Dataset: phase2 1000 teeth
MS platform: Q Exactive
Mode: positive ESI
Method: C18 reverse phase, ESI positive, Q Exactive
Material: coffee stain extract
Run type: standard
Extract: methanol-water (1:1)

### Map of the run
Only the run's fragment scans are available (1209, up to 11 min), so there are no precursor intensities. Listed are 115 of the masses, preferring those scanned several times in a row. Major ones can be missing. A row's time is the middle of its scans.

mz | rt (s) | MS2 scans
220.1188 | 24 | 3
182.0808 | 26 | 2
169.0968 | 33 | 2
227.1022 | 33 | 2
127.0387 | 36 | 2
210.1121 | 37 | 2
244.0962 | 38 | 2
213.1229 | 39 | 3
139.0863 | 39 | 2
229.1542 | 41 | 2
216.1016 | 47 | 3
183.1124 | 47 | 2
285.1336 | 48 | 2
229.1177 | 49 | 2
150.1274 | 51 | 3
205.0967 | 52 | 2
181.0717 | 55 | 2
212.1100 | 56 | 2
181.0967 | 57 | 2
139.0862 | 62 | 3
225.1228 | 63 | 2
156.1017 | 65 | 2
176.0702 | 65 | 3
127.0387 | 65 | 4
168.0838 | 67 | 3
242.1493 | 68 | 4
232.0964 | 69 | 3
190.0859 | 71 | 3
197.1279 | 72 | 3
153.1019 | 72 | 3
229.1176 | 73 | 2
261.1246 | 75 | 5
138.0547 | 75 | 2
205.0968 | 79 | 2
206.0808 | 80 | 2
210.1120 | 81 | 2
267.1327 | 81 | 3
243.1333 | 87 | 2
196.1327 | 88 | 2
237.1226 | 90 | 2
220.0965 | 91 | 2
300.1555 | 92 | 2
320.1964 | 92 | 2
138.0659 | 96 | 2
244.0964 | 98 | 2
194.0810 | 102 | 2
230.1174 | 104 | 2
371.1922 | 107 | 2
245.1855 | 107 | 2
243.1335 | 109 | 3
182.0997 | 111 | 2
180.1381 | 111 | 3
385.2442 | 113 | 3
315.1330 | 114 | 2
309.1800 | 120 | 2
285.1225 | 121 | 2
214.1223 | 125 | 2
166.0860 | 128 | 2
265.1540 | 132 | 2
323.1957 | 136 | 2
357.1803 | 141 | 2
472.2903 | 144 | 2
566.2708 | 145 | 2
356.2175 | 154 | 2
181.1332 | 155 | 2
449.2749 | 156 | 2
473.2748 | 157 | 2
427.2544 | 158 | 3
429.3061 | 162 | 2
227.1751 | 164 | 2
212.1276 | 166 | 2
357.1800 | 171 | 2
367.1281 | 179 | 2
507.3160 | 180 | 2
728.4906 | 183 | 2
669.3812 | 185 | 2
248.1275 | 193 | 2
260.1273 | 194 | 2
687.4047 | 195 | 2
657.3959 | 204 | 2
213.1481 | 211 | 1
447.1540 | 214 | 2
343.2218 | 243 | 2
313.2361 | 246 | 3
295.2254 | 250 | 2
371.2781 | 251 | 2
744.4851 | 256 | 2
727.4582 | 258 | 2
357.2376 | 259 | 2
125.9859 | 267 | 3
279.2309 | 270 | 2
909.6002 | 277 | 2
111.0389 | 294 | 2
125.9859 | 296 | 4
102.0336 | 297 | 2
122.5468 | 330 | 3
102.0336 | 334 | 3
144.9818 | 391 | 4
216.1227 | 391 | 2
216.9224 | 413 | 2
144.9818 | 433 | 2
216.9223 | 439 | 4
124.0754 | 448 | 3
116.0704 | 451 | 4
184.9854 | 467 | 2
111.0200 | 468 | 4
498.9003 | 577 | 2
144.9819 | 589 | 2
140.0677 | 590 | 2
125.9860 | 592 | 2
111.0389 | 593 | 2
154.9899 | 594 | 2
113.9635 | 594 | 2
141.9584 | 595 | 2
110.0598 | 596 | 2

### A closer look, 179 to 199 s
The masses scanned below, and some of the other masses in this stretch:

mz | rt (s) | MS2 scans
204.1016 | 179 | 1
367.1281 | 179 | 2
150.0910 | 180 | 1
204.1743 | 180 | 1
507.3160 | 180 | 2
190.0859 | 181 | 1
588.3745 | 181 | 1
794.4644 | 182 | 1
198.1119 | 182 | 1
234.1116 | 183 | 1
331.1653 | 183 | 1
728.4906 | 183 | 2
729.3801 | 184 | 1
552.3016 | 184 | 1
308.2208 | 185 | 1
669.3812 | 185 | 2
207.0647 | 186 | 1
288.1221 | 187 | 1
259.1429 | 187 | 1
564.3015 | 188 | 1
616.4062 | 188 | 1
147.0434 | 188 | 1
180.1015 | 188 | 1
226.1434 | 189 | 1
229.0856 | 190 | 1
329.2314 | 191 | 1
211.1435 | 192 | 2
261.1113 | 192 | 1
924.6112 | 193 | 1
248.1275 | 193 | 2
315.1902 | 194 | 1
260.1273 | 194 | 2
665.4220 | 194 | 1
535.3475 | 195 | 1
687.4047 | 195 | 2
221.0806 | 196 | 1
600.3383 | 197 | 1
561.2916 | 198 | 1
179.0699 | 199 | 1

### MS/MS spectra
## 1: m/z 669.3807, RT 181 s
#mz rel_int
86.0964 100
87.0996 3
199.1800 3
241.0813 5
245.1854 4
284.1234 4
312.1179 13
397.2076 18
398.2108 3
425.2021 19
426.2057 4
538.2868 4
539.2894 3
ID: Likely formula C31H52N6O10 ([M+H]+, ion C31H53N6O10+). Estimated probability 0.75.
Peak assignments:
  86.0964 C5H12N+
  241.0813 C10H13N2O5+
  284.1234 C12H18N3O5+
  312.1179 C13H18N3O6+
  425.2021 C19H29N4O7+
  538.2868 C25H40N5O8+

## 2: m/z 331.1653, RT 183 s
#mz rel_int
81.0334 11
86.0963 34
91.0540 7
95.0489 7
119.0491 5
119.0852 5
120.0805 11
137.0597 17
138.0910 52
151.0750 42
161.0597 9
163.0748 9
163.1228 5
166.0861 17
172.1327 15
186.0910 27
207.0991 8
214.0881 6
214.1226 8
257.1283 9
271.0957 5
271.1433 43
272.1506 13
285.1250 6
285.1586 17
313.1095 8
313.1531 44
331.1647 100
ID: Best ion formula, uncertain: C18H23N2O4+. The call may need more than this one scan. Estimated probability 0.57.
Peak assignments:
  81.0334 C5H5O+
  86.0963 C5H12N+
  91.0540 C7H7+
  95.0489 C6H7O+
  119.0491 C8H7O+
  119.0852 C9H11+
  120.0805 C8H10N+
  137.0597 C8H9O2+
  138.0910 C8H12NO+
  151.0750 C9H11O2+
  161.0597 C10H9O2+
  163.0748 C10H11O2+
  163.1228 C10H15N2+
  166.0861 C9H12NO2+
  172.1327 C9H18NO2+
  186.0910 C12H12NO+
  214.1226 C14H16NO+
  257.1283 C15H17N2O2+
  271.0957 C16H15O4+
  271.1433 C16H19N2O2+
  272.1506 C16H20N2O2+•
  285.1586 C17H21N2O2+
  313.1531 C18H21N2O3+
  331.1647 C18H23N2O4+ precursor

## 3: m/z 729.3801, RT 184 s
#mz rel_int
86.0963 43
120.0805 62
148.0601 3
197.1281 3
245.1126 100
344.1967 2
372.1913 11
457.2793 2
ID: Best ion formula, uncertain: C36H53N6O10+. Estimated probability 0.75. Class: Polypeptides.
Peak assignments:
  86.0963 C5H12N+
  120.0805 C8H10N+
  245.1126 C10H17N2O5+
  372.1913 C20H26N3O4+

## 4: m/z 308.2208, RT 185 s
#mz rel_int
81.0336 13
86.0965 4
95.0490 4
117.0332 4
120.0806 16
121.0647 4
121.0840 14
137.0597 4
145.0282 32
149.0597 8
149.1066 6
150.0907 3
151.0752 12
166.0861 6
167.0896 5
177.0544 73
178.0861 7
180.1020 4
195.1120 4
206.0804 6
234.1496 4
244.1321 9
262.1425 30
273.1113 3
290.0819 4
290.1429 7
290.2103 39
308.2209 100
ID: Best ion formula, uncertain: C18H30NO3+. This scan alone may not settle the call.

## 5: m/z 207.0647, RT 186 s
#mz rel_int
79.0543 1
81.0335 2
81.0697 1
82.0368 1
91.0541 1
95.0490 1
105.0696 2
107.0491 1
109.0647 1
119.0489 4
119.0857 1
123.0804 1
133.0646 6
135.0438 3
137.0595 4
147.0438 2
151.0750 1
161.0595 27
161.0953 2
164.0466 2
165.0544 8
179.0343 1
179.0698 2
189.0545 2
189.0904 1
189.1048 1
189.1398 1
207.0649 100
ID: Likely formula C11H10O4 ([M+H]+, ion C11H11O4+). Estimated probability 0.90.
Peak assignments:
  81.0335 C5H5O+
  95.0490 C6H7O+
  105.0696 C8H9+
  109.0647 C7H9O+
  119.0489 C8H7O+
  133.0646 C9H9O+
  135.0438 C8H7O2+
  137.0595 C8H9O2+
  147.0438 C9H7O2+
  151.0750 C9H11O2+
  161.0595 C10H9O2+
  165.0544 C9H9O3+
  179.0698 C10H11O3+
  189.0545 C11H9O3+
  207.0649 C11H11O4+ precursor

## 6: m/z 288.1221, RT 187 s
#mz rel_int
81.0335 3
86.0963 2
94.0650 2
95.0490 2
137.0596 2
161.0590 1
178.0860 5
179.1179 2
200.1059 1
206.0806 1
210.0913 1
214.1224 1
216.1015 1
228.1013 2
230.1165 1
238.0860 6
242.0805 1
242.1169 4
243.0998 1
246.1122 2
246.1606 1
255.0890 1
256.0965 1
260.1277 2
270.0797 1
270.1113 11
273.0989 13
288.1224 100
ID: Ion formula C16H18NO4+; adduct and structure open. Estimated probability 0.99.
Peak assignments:
  81.0335 C5H5O+
  86.0963 C5H12N+
  94.0650 C6H8N+
  95.0490 C6H7O+
  137.0596 C8H9O2+
  161.0590 C10H9O2+
  178.0860 C10H12NO2+
  200.1059 C13H14NO+
  206.0806 C11H12NO3+
  210.0913 C14H12NO+
  214.1224 C14H16NO+
  216.1015 C13H14NO2+
  228.1013 C14H14NO2+
  230.1165 C14H16NO2+
  238.0860 C15H12NO2+
  242.0805 C14H12NO3+
  242.1169 C15H16NO2+
  246.1122 C14H16NO3+
  256.0965 C15H14NO3+
  260.1277 C15H18NO3+
  270.1113 C16H16NO3+
  273.0989 C15H15NO4+•
  288.1224 C16H18NO4+ precursor

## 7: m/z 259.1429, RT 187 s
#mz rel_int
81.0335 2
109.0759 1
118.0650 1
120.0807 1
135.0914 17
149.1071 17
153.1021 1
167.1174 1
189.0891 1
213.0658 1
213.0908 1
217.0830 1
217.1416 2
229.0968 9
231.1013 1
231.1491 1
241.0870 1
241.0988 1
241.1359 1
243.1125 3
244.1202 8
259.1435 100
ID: Likely formula C15H18N2O2 ([M+H]+, ion C15H19N2O2+). This scan alone may not settle the call. Estimated probability 0.87.
Peak assignments:
  81.0335 C5H5O+
  118.0650 C8H8N+
  135.0914 C8H11N2+
  149.1071 C9H13N2+
  153.1021 C8H13N2O+
  167.1174 C9H15N2O+
  213.0908 C14H13O2+
  229.0968 C13H13N2O2+
  231.1491 C14H19N2O+
  243.1125 C14H15N2O2+
  244.1202 C14H16N2O2+•
  259.1435 C15H19N2O2+ precursor

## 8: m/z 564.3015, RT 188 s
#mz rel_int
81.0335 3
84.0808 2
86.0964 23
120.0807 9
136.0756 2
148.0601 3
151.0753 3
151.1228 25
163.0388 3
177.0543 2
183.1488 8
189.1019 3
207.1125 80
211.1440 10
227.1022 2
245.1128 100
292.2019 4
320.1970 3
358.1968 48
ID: Low-mass fragments fit 151.1228 C9H15N2+, 120.0807 C8H10N+, 86.0964 C5H12N+. Tentative formulas, best first: C27H42N5O8+ 0.27. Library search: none.

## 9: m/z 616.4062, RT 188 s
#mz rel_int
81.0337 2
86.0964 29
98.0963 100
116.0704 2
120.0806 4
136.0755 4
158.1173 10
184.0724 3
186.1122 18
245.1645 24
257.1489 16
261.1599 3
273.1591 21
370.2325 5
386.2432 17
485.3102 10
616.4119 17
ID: Low-mass fragments fit 158.1173 C8H16NO2+, 98.0963 C6H12N+, 86.0964 C5H12N+. Formula: undetermined. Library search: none.

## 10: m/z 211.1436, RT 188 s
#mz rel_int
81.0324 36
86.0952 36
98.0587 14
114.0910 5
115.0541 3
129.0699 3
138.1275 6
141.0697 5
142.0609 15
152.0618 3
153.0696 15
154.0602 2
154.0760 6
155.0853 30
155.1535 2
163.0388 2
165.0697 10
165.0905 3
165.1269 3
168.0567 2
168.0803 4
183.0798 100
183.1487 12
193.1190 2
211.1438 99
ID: Likely formula C11H18N2O2 ([M+H]+, ion C11H19N2O2+).

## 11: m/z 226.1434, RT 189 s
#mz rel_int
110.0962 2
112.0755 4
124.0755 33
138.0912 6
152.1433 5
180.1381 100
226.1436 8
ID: Likely formula C12H19NO3 ([M+H]+, ion C12H20NO3+). Estimated probability 0.74.
Peak assignments:
  112.0755 C6H10NO+
  124.0755 C7H10NO+
  138.0912 C8H12NO+
  152.1433 C10H18N+
  180.1381 C11H18NO+
  226.1436 C12H20NO3+ precursor

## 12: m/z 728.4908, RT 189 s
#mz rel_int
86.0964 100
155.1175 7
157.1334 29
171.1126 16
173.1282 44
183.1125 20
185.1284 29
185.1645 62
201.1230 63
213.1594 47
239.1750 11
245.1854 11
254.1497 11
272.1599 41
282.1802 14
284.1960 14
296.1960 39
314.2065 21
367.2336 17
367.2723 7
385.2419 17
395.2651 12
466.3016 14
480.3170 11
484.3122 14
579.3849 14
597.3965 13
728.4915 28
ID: Likely formula C35H65N7O9 ([M+H]+, ion C35H66N7O9+). Estimated probability 0.99.
Peak assignments:
  86.0964 C5H12N+
  155.1175 C8H15N2O+
  157.1334 C8H17N2O+
  171.1126 C8H15N2O2+
  173.1282 C8H17N2O2+
  183.1125 C9H15N2O2+
  185.1284 C9H17N2O2+
  185.1645 C10H21N2O+
  201.1230 C9H17N2O3+
  213.1594 C11H21N2O2+
  239.1750 C13H23N2O2+
  245.1854 C12H25N2O3+
  254.1497 C12H20N3O3+
  272.1599 C12H22N3O4+
  282.1802 C14H24N3O3+
  284.1960 C14H26N3O3+
  296.1960 C15H26N3O3+
  314.2065 C15H28N3O4+
  367.2336 C18H31N4O4+
  385.2419 C17H37O9+
  395.2651 C20H35N4O4+
  484.3122 C23H42N5O6+
  579.3849 C29H51N6O6+
  728.4915 C35H66N7O9+ precursor

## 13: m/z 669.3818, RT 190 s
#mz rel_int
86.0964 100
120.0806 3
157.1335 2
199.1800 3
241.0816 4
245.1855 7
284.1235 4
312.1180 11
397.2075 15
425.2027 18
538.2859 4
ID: Likely formula C31H52N6O10 ([M+H]+, ion C31H53N6O10+). Estimated probability 0.74.
Peak assignments:
  86.0964 C5H12N+
  241.0816 C10H13N2O5+
  245.1855 C12H25N2O3+
  312.1180 C13H18N3O6+
  425.2027 C19H29N4O7+

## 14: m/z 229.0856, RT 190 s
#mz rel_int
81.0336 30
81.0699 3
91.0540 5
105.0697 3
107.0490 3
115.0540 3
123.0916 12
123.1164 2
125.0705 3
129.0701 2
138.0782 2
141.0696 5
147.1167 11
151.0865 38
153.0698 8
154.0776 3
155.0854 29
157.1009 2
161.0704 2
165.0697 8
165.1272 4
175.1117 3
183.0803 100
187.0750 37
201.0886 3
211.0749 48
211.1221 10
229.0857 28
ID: Likely formula C14H12O3 ([M+H]+, ion C14H13O3+). Estimated probability 0.85.
Peak assignments:
  81.0336 C5H5O+
  91.0540 C7H7+
  141.0696 C11H9+
  153.0698 C12H9+
  155.0854 C12H11+
  165.0697 C13H9+
  183.0803 C13H11O+
  187.0750 C12H11O2+
  211.0749 C14H11O2+
  229.0857 C14H13O3+ precursor

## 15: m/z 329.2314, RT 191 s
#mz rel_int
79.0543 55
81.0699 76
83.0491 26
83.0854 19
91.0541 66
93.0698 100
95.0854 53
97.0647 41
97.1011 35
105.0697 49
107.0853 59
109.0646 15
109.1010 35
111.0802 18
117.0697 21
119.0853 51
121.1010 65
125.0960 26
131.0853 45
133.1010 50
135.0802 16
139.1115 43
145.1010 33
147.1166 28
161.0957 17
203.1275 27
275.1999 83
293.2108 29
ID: Likely formula C18H32O5 ([M+H]+, ion C18H33O5+). Estimated probability 0.82.
Peak assignments:
  79.0543 C6H7+
  81.0699 C6H9+
  83.0491 C5H7O+
  83.0854 C6H11+
  91.0541 C7H7+
  93.0698 C7H9+
  95.0854 C7H11+
  97.0647 C6H9O+
  97.1011 C7H13+
  105.0697 C8H9+
  107.0853 C8H11+
  109.0646 C7H9O+
  109.1010 C8H13+
  111.0802 C7H11O+
  117.0697 C9H9+
  119.0853 C9H11+
  121.1010 C9H13+
  125.0960 C8H13O+
  131.0853 C10H11+
  133.1010 C10H13+
  135.0802 C9H11O+
  139.1115 C9H15O+
  145.1010 C11H13+
  147.1166 C11H15+
  161.0957 C11H13O+
  203.1275 C10H19O4+
  275.1999 C18H27O2+
  293.2108 C18H29O3+

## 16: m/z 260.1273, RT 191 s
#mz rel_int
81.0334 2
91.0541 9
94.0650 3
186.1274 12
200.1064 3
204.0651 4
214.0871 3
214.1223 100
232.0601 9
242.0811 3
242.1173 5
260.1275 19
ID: Ion formula C15H18NO3+; adduct and structure open. Estimated probability 1.00.
Peak assignments:
  91.0541 C7H7+
  186.1274 C13H16N+
  214.1223 C14H16NO+
  242.1173 C15H16NO2+
  260.1275 C15H18NO3+ precursor

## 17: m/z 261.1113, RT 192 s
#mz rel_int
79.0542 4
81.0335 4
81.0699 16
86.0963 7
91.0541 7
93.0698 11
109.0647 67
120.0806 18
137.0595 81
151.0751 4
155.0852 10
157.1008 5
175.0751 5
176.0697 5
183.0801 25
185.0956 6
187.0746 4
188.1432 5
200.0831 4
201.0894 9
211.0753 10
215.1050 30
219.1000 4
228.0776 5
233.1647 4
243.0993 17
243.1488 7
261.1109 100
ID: Mass differences fit CH2O2 to 215.1050, C2H4O2 to 201.0894. Low-mass fragments fit 157.1008 C12H13+, 155.0852 C12H11+, 120.0806 C8H10N+, 109.0647 C7H9O+, 93.0698 C7H9+, 91.0541 C7H7+, 86.0963 C5H12N+, 81.0699 C6H9+, 81.0335 C5H5O+. Formula: undetermined. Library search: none.

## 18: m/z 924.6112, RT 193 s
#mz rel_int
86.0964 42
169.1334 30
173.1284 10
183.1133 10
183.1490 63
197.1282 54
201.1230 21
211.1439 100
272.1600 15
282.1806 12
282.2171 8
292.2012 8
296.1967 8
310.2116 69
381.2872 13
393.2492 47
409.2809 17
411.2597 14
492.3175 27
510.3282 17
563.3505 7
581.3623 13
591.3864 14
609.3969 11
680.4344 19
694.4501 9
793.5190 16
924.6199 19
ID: Low-mass fragments fit 173.1284 C8H17N2O2+, 169.1334 C9H17N2O+, 86.0964 C5H12N+. Formula: undetermined. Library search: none.

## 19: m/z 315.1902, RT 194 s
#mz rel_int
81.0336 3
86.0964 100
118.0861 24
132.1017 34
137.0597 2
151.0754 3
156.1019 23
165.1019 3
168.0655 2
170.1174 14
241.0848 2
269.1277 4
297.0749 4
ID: Likely formula C15H26N2O5 ([M+H]+, ion C15H27N2O5+). Estimated probability 0.94.
Peak assignments:
  86.0964 C5H12N+
  118.0861 C5H12NO2+
  132.1017 C6H14NO2+
  156.1019 C8H14NO2+
  170.1174 C9H16NO2+

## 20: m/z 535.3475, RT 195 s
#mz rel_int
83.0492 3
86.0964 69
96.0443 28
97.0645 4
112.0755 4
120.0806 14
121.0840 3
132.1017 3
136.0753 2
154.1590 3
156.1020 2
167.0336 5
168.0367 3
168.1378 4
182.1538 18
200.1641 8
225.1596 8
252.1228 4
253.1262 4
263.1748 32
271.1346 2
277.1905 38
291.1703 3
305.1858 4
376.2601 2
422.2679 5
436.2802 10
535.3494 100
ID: Likely formula C28H46N4O6 ([M+H]+, ion C28H47N4O6+). Estimated probability 0.77.
Peak assignments:
  83.0492 C5H7O+
  86.0964 C5H12N+
  96.0443 C5H6NO+
  97.0645 C6H9O+
  112.0755 C6H10NO+
  120.0806 C8H10N+
  154.1590 C10H20N+
  167.0336 C8H7O4+
  168.1378 C10H18NO+
  182.1538 C11H20NO+
  200.1641 C11H22NO2+
  225.1596 C12H21N2O2+
  252.1228 C13H18NO4+
  263.1748 C15H23N2O2+
  277.1905 C16H25N2O2+
  291.1703 C16H23N2O3+
  305.1858 C17H25N2O3+
  422.2679 C27H36NO3+
  436.2802 C23H38N3O5+
  535.3494 C28H47N4O6+ precursor

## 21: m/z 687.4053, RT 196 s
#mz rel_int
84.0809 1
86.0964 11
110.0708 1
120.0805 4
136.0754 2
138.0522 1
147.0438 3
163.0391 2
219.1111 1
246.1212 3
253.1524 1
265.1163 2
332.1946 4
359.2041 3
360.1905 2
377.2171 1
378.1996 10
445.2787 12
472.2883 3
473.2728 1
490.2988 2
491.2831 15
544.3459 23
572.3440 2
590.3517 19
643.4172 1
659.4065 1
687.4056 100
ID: Likely formula C33H56N6O8 ([M+Na]+, ion C33H56N6NaO8+). Estimated probability 0.99.
Peak assignments:
  84.0809 C5H10N+
  86.0964 C5H12N+
  120.0805 C8H10N+
  136.0754 C8H10NO+
  138.0522 C5H9NNaO2+
  147.0438 C9H7O2+
  163.0391 C9H7O3+
  246.1212 C11H17N3NaO2+
  332.1946 C16H27N3NaO3+
  360.1905 C19H26N3O4+
  378.1996 C17H29N3NaO5+
  490.2988 C23H41N5NaO5+
  544.3459 C27H47N5NaO5+
  572.3440 C30H46N5O6+
  659.4065 C32H56N6NaO7+
  687.4056 C33H56N6NaO8+ precursor

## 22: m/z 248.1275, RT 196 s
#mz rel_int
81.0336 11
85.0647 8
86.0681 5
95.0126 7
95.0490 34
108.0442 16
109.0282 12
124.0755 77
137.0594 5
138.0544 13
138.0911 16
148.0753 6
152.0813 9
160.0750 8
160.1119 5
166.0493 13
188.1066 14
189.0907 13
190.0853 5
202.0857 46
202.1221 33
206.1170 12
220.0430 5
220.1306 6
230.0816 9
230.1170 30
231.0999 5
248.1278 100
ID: Ion formula C14H18NO3+; adduct and structure open. Estimated probability 1.00.
Peak assignments:
  81.0336 C5H5O+
  85.0647 C5H9O+
  95.0126 C5H3O2+
  95.0490 C6H7O+
  108.0442 C6H6NO+
  109.0282 C6H5O2+
  124.0755 C7H10NO+
  137.0594 C8H9O2+
  138.0544 C7H8NO2+
  138.0911 C8H12NO+
  148.0753 C9H10NO+
  160.0750 C10H10NO+
  160.1119 C11H14N+
  166.0493 C8H8NO3+
  188.1066 C12H14NO+
  189.0907 C12H13O2+
  190.0853 C11H12NO2+
  202.0857 C12H12NO2+
  202.1221 C13H16NO+
  206.1170 C12H16NO2+
  230.1170 C14H16NO2+
  248.1278 C14H18NO3+ precursor

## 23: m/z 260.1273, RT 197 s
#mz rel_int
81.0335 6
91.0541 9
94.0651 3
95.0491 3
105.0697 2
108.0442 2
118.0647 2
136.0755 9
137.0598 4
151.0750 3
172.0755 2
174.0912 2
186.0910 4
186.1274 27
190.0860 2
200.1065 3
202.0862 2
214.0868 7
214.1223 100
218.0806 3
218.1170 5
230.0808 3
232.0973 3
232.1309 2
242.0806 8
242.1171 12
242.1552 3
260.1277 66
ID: Likely formula C15H17NO3 ([M+H]+, ion C15H18NO3+). Estimated probability 0.72.
Peak assignments:
  81.0335 C5H5O+
  91.0541 C7H7+
  136.0755 C8H10NO+
  186.1274 C13H16N+
  214.0868 C13H12NO2+
  214.1223 C14H16NO+
  218.1170 C13H16NO2+
  242.1171 C15H16NO2+
  260.1277 C15H18NO3+ precursor

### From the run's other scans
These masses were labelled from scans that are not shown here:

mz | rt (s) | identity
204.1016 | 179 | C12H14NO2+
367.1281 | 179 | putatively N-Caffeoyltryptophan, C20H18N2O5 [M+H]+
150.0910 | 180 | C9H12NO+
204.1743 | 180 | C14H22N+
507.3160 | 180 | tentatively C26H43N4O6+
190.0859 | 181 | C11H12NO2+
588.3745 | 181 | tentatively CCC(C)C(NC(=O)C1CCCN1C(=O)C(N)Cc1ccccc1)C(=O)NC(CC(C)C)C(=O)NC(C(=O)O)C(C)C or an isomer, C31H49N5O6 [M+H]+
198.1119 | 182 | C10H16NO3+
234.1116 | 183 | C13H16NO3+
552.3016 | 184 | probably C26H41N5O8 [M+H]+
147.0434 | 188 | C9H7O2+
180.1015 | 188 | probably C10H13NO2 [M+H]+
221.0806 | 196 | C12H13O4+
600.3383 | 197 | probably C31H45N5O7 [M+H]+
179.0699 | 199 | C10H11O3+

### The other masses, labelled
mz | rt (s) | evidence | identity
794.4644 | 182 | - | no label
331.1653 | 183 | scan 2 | tentatively C18H23N2O4+
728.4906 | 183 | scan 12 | probably C35H65N7O9 [M+H]+
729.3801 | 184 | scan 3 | tentatively C36H53N6O10+
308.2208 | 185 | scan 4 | tentatively C18H30NO3+
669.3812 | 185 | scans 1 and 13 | probably C31H52N6O10 [M+H]+
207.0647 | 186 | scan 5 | probably C11H10O4 [M+H]+
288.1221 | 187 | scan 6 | C16H18NO4+
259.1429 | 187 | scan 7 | probably C15H18N2O2 [M+H]+
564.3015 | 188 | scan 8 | no label
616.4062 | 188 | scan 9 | no label
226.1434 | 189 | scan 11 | probably C12H19NO3 [M+H]+
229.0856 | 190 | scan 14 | probably C14H12O3 [M+H]+
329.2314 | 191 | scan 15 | probably C18H32O5 [M+H]+
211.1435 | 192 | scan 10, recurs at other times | probably C11H18N2O2 [M+H]+ (perhaps background, or a peak's tail)
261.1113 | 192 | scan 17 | no label
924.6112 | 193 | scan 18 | no label
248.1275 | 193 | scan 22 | C14H18NO3+
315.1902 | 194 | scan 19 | probably C15H26N2O5 [M+H]+
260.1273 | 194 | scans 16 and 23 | probably C15H17NO3 [M+H]+
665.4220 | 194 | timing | probably [M+H]+ of the molecule that gives 687.4047 (C33H56N6O8)
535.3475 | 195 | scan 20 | probably C28H46N4O6 [M+H]+
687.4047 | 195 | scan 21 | probably C33H56N6O8 [M+Na]+
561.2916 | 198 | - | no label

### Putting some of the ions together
- At 195 s, 2 masses probably come from one molecule, C33H56N6O8: 687.4047 [M+Na]+ and 665.4220 [M+H]+.